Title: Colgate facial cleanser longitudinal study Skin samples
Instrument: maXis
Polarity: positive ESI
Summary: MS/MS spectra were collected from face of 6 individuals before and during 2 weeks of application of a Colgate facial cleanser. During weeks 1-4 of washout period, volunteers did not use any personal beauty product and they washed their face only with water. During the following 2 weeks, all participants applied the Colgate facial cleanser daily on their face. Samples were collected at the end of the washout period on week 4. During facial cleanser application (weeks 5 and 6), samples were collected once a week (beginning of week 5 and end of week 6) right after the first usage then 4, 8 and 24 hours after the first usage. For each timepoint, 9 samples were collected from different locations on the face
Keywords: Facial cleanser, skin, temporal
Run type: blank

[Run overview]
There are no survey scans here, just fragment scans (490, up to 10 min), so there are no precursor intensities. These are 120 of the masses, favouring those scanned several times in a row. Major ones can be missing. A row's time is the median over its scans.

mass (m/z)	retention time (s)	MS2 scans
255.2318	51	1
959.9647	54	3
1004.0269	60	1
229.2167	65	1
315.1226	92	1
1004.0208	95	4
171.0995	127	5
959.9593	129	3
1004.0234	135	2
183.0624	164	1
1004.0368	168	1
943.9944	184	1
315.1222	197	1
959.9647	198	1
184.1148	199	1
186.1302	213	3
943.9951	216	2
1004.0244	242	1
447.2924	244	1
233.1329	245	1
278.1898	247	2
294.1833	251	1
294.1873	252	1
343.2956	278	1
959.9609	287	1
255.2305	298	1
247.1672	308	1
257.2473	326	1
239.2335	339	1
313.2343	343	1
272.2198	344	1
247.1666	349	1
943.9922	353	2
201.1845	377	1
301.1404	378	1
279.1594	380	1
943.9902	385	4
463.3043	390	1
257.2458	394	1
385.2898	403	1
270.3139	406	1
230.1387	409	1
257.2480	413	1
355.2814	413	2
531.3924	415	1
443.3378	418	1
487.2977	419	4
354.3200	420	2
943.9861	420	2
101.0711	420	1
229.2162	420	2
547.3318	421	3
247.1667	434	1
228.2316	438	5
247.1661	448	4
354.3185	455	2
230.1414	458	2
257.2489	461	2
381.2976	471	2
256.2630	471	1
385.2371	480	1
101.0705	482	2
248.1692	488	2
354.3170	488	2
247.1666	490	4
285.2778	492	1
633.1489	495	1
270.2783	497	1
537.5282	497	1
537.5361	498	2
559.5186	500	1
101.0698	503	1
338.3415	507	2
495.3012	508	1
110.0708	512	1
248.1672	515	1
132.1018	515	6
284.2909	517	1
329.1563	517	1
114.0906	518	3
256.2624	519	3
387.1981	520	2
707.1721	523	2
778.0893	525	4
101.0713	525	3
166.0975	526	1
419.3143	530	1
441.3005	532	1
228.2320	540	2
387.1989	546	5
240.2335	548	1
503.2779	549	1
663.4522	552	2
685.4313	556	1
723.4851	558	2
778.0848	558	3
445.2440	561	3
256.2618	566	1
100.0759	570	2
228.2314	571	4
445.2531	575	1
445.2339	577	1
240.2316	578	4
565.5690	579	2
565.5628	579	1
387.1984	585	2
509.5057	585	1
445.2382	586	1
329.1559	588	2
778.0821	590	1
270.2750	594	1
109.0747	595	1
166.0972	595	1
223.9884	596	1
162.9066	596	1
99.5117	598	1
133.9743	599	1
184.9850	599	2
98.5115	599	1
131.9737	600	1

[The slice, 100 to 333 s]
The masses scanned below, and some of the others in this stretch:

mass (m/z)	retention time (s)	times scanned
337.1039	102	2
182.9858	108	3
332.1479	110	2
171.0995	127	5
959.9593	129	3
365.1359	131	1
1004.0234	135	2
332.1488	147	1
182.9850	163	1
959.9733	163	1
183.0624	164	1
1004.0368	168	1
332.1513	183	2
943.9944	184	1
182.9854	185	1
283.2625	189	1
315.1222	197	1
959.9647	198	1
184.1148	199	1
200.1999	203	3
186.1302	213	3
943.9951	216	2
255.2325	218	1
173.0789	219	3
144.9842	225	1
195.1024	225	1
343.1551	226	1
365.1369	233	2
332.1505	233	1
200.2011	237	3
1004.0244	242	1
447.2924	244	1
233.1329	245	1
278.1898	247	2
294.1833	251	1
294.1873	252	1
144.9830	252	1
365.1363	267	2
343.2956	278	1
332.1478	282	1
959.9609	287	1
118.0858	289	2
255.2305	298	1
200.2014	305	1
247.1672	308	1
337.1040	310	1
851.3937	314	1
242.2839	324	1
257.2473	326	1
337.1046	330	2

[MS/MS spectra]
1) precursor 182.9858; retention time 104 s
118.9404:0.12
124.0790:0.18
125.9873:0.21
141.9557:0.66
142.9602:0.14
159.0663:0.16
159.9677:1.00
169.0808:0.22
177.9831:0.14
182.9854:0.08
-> Likely inorganic or metal-containing ion.

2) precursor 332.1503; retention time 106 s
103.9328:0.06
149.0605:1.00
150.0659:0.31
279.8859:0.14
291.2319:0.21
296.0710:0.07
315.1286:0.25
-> Tentative composition C18H22NO5+. A better scan would help confirm this.
Peak assignments:
- m/z 149.0605 C9H9O2+ (C9H13NO3 lost)

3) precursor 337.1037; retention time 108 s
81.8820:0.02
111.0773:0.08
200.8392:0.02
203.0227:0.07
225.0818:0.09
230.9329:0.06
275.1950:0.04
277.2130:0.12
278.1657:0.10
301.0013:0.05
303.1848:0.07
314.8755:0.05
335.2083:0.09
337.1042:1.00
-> Tentative composition C18H18NaO5+. Another ion of the same compound would help confirm this.

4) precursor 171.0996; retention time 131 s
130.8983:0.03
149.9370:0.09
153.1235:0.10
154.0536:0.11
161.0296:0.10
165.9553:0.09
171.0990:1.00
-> Tentative composition C7H16NaO3+. A better scan would help confirm this.

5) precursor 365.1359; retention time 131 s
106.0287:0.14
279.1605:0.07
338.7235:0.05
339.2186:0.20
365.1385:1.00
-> Tentative composition C20H22NaO5+. Another ion of the same compound would help confirm this.

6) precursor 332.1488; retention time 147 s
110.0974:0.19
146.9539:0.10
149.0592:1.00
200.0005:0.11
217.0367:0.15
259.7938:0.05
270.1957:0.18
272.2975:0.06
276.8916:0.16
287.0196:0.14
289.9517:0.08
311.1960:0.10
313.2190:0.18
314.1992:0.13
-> Tentative composition C18H22NO5+.
Peak assignments:
- m/z 149.0592 C9H9O2+ (C9H13NO3 lost)
- m/z 110.0974 C7H12N+

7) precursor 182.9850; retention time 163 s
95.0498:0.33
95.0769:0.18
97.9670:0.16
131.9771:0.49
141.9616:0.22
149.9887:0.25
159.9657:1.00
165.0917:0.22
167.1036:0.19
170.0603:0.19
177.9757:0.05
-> Likely inorganic or metal-containing ion. A better scan would help confirm this.

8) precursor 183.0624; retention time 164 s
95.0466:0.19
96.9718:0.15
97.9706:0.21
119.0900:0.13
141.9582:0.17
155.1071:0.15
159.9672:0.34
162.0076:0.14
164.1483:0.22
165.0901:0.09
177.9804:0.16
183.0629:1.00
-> Likely inorganic or metal-containing ion. A better scan would help confirm this.

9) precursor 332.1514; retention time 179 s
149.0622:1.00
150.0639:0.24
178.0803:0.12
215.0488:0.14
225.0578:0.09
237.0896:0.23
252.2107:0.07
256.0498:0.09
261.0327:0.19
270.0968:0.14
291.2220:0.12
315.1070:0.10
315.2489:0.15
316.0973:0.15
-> Tentative composition C18H22NO5+. A better scan would help confirm this. Some main peaks are unassigned, so the spectrum may be mixed.

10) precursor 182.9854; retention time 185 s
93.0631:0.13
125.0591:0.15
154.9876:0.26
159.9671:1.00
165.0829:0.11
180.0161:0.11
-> Likely inorganic or metal-containing ion. A better scan would help confirm this.

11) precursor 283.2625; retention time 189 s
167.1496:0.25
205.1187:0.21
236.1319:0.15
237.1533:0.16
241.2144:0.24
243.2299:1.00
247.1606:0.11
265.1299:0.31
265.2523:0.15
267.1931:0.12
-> Precursor loses H2O to 265.2523, C3H6 to 241.2144. No formula scored well. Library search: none.

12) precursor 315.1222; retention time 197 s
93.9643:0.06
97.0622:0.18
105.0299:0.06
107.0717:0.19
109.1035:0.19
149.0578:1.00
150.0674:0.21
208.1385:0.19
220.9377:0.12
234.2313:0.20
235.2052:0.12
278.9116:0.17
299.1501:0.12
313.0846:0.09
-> Tentative composition C18H19O5+. Some main peaks are unassigned, so the spectrum may be mixed.

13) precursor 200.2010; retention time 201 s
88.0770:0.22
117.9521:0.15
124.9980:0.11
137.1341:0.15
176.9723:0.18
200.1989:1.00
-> Composition C12H26NO+; not identified further.

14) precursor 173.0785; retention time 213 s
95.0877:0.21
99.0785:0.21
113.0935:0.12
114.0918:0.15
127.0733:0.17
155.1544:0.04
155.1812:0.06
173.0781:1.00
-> Precursor loses CH2O2 to 127.0733, C2H2O3 to 99.0785. No formula scored well. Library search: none.

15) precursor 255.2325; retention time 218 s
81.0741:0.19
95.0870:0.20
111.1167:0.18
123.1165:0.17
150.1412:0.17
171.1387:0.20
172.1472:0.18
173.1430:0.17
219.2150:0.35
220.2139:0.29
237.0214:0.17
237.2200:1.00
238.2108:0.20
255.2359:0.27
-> Ion C16H31O2+, likely [M+H]+ of C16H30O2; structure open.

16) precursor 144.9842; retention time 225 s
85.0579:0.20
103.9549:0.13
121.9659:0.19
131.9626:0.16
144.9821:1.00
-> Likely inorganic or metal-containing ion.

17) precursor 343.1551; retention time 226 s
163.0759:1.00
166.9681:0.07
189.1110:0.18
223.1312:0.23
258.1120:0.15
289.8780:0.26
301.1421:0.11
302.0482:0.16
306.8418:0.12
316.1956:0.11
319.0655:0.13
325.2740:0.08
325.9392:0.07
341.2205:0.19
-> [M+H]+ of C20H22O5; probably Di(propylene glycol) dibenzoate, CC(COCC(C)OC(=O)c1ccccc1)OC(=O)c1ccccc1 or a near isomer. A better scan would help confirm this.
Peak assignments:
- m/z 301.1421 C18H21O4+ (C2H2O lost)
- m/z 223.1312 C13H19O3+ (C7H4O2 lost)
- m/z 189.1110 C9H17O4+ (C11H6O lost)
- m/z 163.0759 C10H11O2+ (C10H12O3 lost)
Ranked candidates for C20H22O5 [M+H]+:
- Di(propylene glycol) dibenzoate, CC(COCC(C)OC(=O)c1ccccc1)OC(=O)c1ccccc1: 0.28
- 2-(2-benzoyloxypropoxy)propyl benzoate, CC(COC(=O)c1ccccc1)OCC(C)OC(=O)c1ccccc1: 0.16
- 3-(3-benzoyloxypropoxy)propyl benzoate, O=C(OCCCOCCCOC(=O)c1ccccc1)c1ccccc1: 0.07
- 3-(2-benzoyloxypropoxy)propyl benzoate, CC(COCCCOC(=O)c1ccccc1)OC(=O)c1ccccc1: 0.07
- other: 0.42

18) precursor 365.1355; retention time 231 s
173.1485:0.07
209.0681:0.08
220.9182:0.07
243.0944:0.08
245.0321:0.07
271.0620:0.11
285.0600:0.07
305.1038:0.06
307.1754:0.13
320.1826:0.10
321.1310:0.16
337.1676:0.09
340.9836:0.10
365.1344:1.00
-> Tentative composition C20H22NaO5+. Another ion of the same compound would help confirm this.

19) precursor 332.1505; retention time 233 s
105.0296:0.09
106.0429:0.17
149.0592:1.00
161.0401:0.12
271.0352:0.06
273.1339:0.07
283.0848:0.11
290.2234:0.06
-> Tentative composition C18H22NO5+. A better scan would help confirm this.
Peak assignments:
- m/z 149.0592 C9H9O2+ (C9H13NO3 lost)
Ranked candidates for C18H18O5 [M+NH4]+:
- Diethylene glycol dibenzoate, O=C(OCCOCCOC(=O)c1ccccc1)c1ccccc1: 0.29
- other: 0.71

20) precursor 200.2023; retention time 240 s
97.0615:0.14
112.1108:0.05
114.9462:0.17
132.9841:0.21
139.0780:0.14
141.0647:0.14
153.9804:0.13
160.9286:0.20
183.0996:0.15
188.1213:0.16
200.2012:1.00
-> Tentative composition C12H26NO+. A better scan would help confirm this.

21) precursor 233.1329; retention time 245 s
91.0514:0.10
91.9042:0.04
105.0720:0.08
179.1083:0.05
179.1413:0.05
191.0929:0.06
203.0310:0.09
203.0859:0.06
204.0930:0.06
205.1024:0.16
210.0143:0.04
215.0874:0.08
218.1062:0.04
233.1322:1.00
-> Composition C18H17+; not identified further. A better scan would help confirm this.

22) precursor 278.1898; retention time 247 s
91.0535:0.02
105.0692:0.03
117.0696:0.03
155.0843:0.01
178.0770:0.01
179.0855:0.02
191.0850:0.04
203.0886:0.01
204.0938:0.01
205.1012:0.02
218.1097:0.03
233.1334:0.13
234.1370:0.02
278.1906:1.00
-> C20H23N, seen as [M+H]+. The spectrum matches Amitriptyline, CN(C)CCC=C1c2ccccc2CCc2ccccc21 (MSI level 2). Compound class: Benzenoids > Dibenzocycloheptenes.
Peak assignments:
- m/z 278.1906 C20H24N+ (precursor)
- m/z 233.1334 C18H17+ (C2H7N lost)
- m/z 205.1012 C16H13+ from *C=C1c2ccccc2CCc2ccccc21
- m/z 191.0850 C15H11+ (C5H13N lost)
- m/z 179.0855 C14H11+ (C6H13N lost)
- m/z 155.0843 C12H11+ (C8H13N lost)
- m/z 117.0696 C9H9+ (C11H15N lost)
- m/z 105.0692 C8H9+ (C12H15N lost)
- m/z 91.0535 C7H7+ benzyl/tropylium

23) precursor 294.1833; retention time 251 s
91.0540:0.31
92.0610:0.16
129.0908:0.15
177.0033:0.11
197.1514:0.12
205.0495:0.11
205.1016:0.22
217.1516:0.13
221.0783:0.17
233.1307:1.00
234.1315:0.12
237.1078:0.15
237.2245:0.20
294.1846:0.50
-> Tentative composition C20H24NO+.
Peak assignments:
- m/z 294.1846 C20H24NO+ (precursor)
- m/z 233.1307 C18H17+ (C2H7NO lost)
- m/z 205.1016 C16H13+ (C4H11NO lost)
- m/z 91.0540 C7H7+

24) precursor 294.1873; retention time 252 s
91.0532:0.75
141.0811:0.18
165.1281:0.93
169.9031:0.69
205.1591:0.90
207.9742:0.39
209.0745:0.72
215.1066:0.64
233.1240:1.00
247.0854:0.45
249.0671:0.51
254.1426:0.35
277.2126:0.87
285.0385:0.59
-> Fragments with one fitting formula: 165.1281 C11H17O+. Tentative formulas, best first: C17H28NOS+ 0.25. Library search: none.

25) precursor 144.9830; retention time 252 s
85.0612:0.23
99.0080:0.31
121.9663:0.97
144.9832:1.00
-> Tentative composition C5H2N2NaS+.

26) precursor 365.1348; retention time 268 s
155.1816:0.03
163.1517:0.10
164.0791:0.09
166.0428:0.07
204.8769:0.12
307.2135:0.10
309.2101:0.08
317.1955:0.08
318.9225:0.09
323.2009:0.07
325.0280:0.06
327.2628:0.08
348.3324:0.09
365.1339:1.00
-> Composition C20H22NaO5+; not identified further. Another ion of the same compound would help confirm this.

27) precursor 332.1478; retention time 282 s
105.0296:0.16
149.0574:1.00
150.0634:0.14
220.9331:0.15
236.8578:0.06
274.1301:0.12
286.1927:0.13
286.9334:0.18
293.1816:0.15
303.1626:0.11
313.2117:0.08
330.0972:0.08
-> Tentative composition C18H22NO5+. A better scan would help confirm this. Some main peaks are unassigned, so the spectrum may be mixed.

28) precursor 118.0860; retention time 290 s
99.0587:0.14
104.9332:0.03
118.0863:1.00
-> Composition C5H12NO2+; not identified further.

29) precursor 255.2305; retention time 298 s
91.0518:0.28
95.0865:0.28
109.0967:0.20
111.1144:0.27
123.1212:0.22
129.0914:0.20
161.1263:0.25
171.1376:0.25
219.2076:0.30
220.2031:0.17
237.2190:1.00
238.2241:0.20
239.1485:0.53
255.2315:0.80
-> Ion C16H31O2+, likely [M+H]+ of C16H30O2; structure open.

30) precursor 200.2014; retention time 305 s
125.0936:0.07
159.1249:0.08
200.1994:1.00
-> Tentative composition C12H26NO+. A better scan would help confirm this.

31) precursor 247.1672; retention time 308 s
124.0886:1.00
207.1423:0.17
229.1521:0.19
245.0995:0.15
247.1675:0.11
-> Composition C14H24NaO2+; not identified further. Another ion of the same compound would help confirm this.

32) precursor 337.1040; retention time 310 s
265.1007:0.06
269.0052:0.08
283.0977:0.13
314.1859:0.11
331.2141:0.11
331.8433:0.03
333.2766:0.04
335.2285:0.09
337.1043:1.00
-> Tentative composition C18H18NaO5+. Another ion of the same compound would help confirm this.

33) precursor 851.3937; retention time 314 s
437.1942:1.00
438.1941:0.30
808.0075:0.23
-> Ion C48H60NaO12+, likely [2M+Na]+ of C24H30O6; structure open. Another ion of the same compound would help confirm this.

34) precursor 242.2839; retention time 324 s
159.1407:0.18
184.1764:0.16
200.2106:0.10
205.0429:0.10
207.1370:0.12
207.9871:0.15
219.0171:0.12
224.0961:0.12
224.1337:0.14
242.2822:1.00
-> Composition C16H36N+; not identified further.

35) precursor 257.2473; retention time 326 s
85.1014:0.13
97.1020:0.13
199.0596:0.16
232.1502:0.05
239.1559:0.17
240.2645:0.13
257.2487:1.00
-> Ion C16H33O2+, likely [M+H]+ of C16H32O2; structure open.

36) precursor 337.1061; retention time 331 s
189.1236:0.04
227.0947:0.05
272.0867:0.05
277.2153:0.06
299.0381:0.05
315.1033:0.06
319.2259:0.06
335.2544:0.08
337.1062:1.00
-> Tentative composition C18H18NaO5+. Another ion of the same compound would help confirm this.

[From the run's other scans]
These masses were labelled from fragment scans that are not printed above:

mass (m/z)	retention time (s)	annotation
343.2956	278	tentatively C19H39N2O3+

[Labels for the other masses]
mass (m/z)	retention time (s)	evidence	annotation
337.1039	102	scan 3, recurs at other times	tentatively C18H18NaO5+ (perhaps background, or a peak's tail)
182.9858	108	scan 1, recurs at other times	probably an inorganic or metal-containing ion (perhaps background, or a peak's tail)
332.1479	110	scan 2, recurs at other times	tentatively C18H22NO5+ (perhaps background, or a peak's tail)
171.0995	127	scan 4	tentatively C7H16NaO3+
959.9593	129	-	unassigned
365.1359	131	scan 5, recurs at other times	tentatively C20H22NaO5+ (perhaps background, or a peak's tail)
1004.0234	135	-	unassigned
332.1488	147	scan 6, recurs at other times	tentatively C18H22NO5+ (perhaps background, or a peak's tail)
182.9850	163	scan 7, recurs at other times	probably an inorganic or metal-containing ion (perhaps background, or a peak's tail)
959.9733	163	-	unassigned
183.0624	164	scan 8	probably an inorganic or metal-containing ion
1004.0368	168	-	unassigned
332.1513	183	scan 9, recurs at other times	tentatively C18H22NO5+ (the spectrum may be mixed) (perhaps background, or a peak's tail)
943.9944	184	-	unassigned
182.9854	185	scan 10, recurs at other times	probably an inorganic or metal-containing ion (perhaps background, or a peak's tail)
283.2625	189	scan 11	unassigned
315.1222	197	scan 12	tentatively C18H19O5+ (the spectrum may be mixed)
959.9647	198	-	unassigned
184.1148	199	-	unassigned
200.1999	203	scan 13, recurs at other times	probably C12H26NO+ (perhaps background, or a peak's tail)
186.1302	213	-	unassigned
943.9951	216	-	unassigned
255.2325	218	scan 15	probably C16H30O2 [M+H]+
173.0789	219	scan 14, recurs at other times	unassigned (perhaps background, or a peak's tail)
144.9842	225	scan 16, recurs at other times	probably an inorganic or metal-containing ion (perhaps background, or a peak's tail)
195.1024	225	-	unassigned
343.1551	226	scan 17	likely Di(propylene glycol) dibenzoate or an isomer, C20H22O5 [M+H]+, usually a lab contaminant
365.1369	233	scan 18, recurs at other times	tentatively C20H22NaO5+ (perhaps background, or a peak's tail)
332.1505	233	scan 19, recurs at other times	tentatively C18H22NO5+ (perhaps background, or a peak's tail)
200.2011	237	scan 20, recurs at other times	tentatively C12H26NO+ (perhaps background, or a peak's tail)
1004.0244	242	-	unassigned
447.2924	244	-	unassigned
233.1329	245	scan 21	probably C18H17+
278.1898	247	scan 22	putatively Amitriptyline, C20H23N [M+H]+
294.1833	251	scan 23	tentatively C20H24NO+
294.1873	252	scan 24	unassigned
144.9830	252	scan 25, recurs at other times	tentatively C5H2N2NaS+ (perhaps background, or a peak's tail)
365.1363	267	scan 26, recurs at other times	probably C20H22NaO5+ (perhaps background, or a peak's tail)
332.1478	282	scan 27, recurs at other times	tentatively C18H22NO5+ (the spectrum may be mixed) (perhaps background, or a peak's tail)
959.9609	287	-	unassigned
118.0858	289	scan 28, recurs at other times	probably C5H12NO2+ (perhaps background, or a peak's tail)
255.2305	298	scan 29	probably C16H30O2 [M+H]+
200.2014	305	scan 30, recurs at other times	tentatively C12H26NO+ (perhaps background, or a peak's tail)
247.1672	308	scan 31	probably C14H24NaO2+
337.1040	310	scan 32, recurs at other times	tentatively C18H18NaO5+ (perhaps background, or a peak's tail)
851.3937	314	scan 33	probably C24H30O6 [2M+Na]+
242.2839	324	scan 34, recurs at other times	probably C16H36N+ (perhaps background, or a peak's tail)
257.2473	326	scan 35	probably C16H32O2 [M+H]+
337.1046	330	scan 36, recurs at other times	tentatively C18H18NaO5+ (perhaps background, or a peak's tail)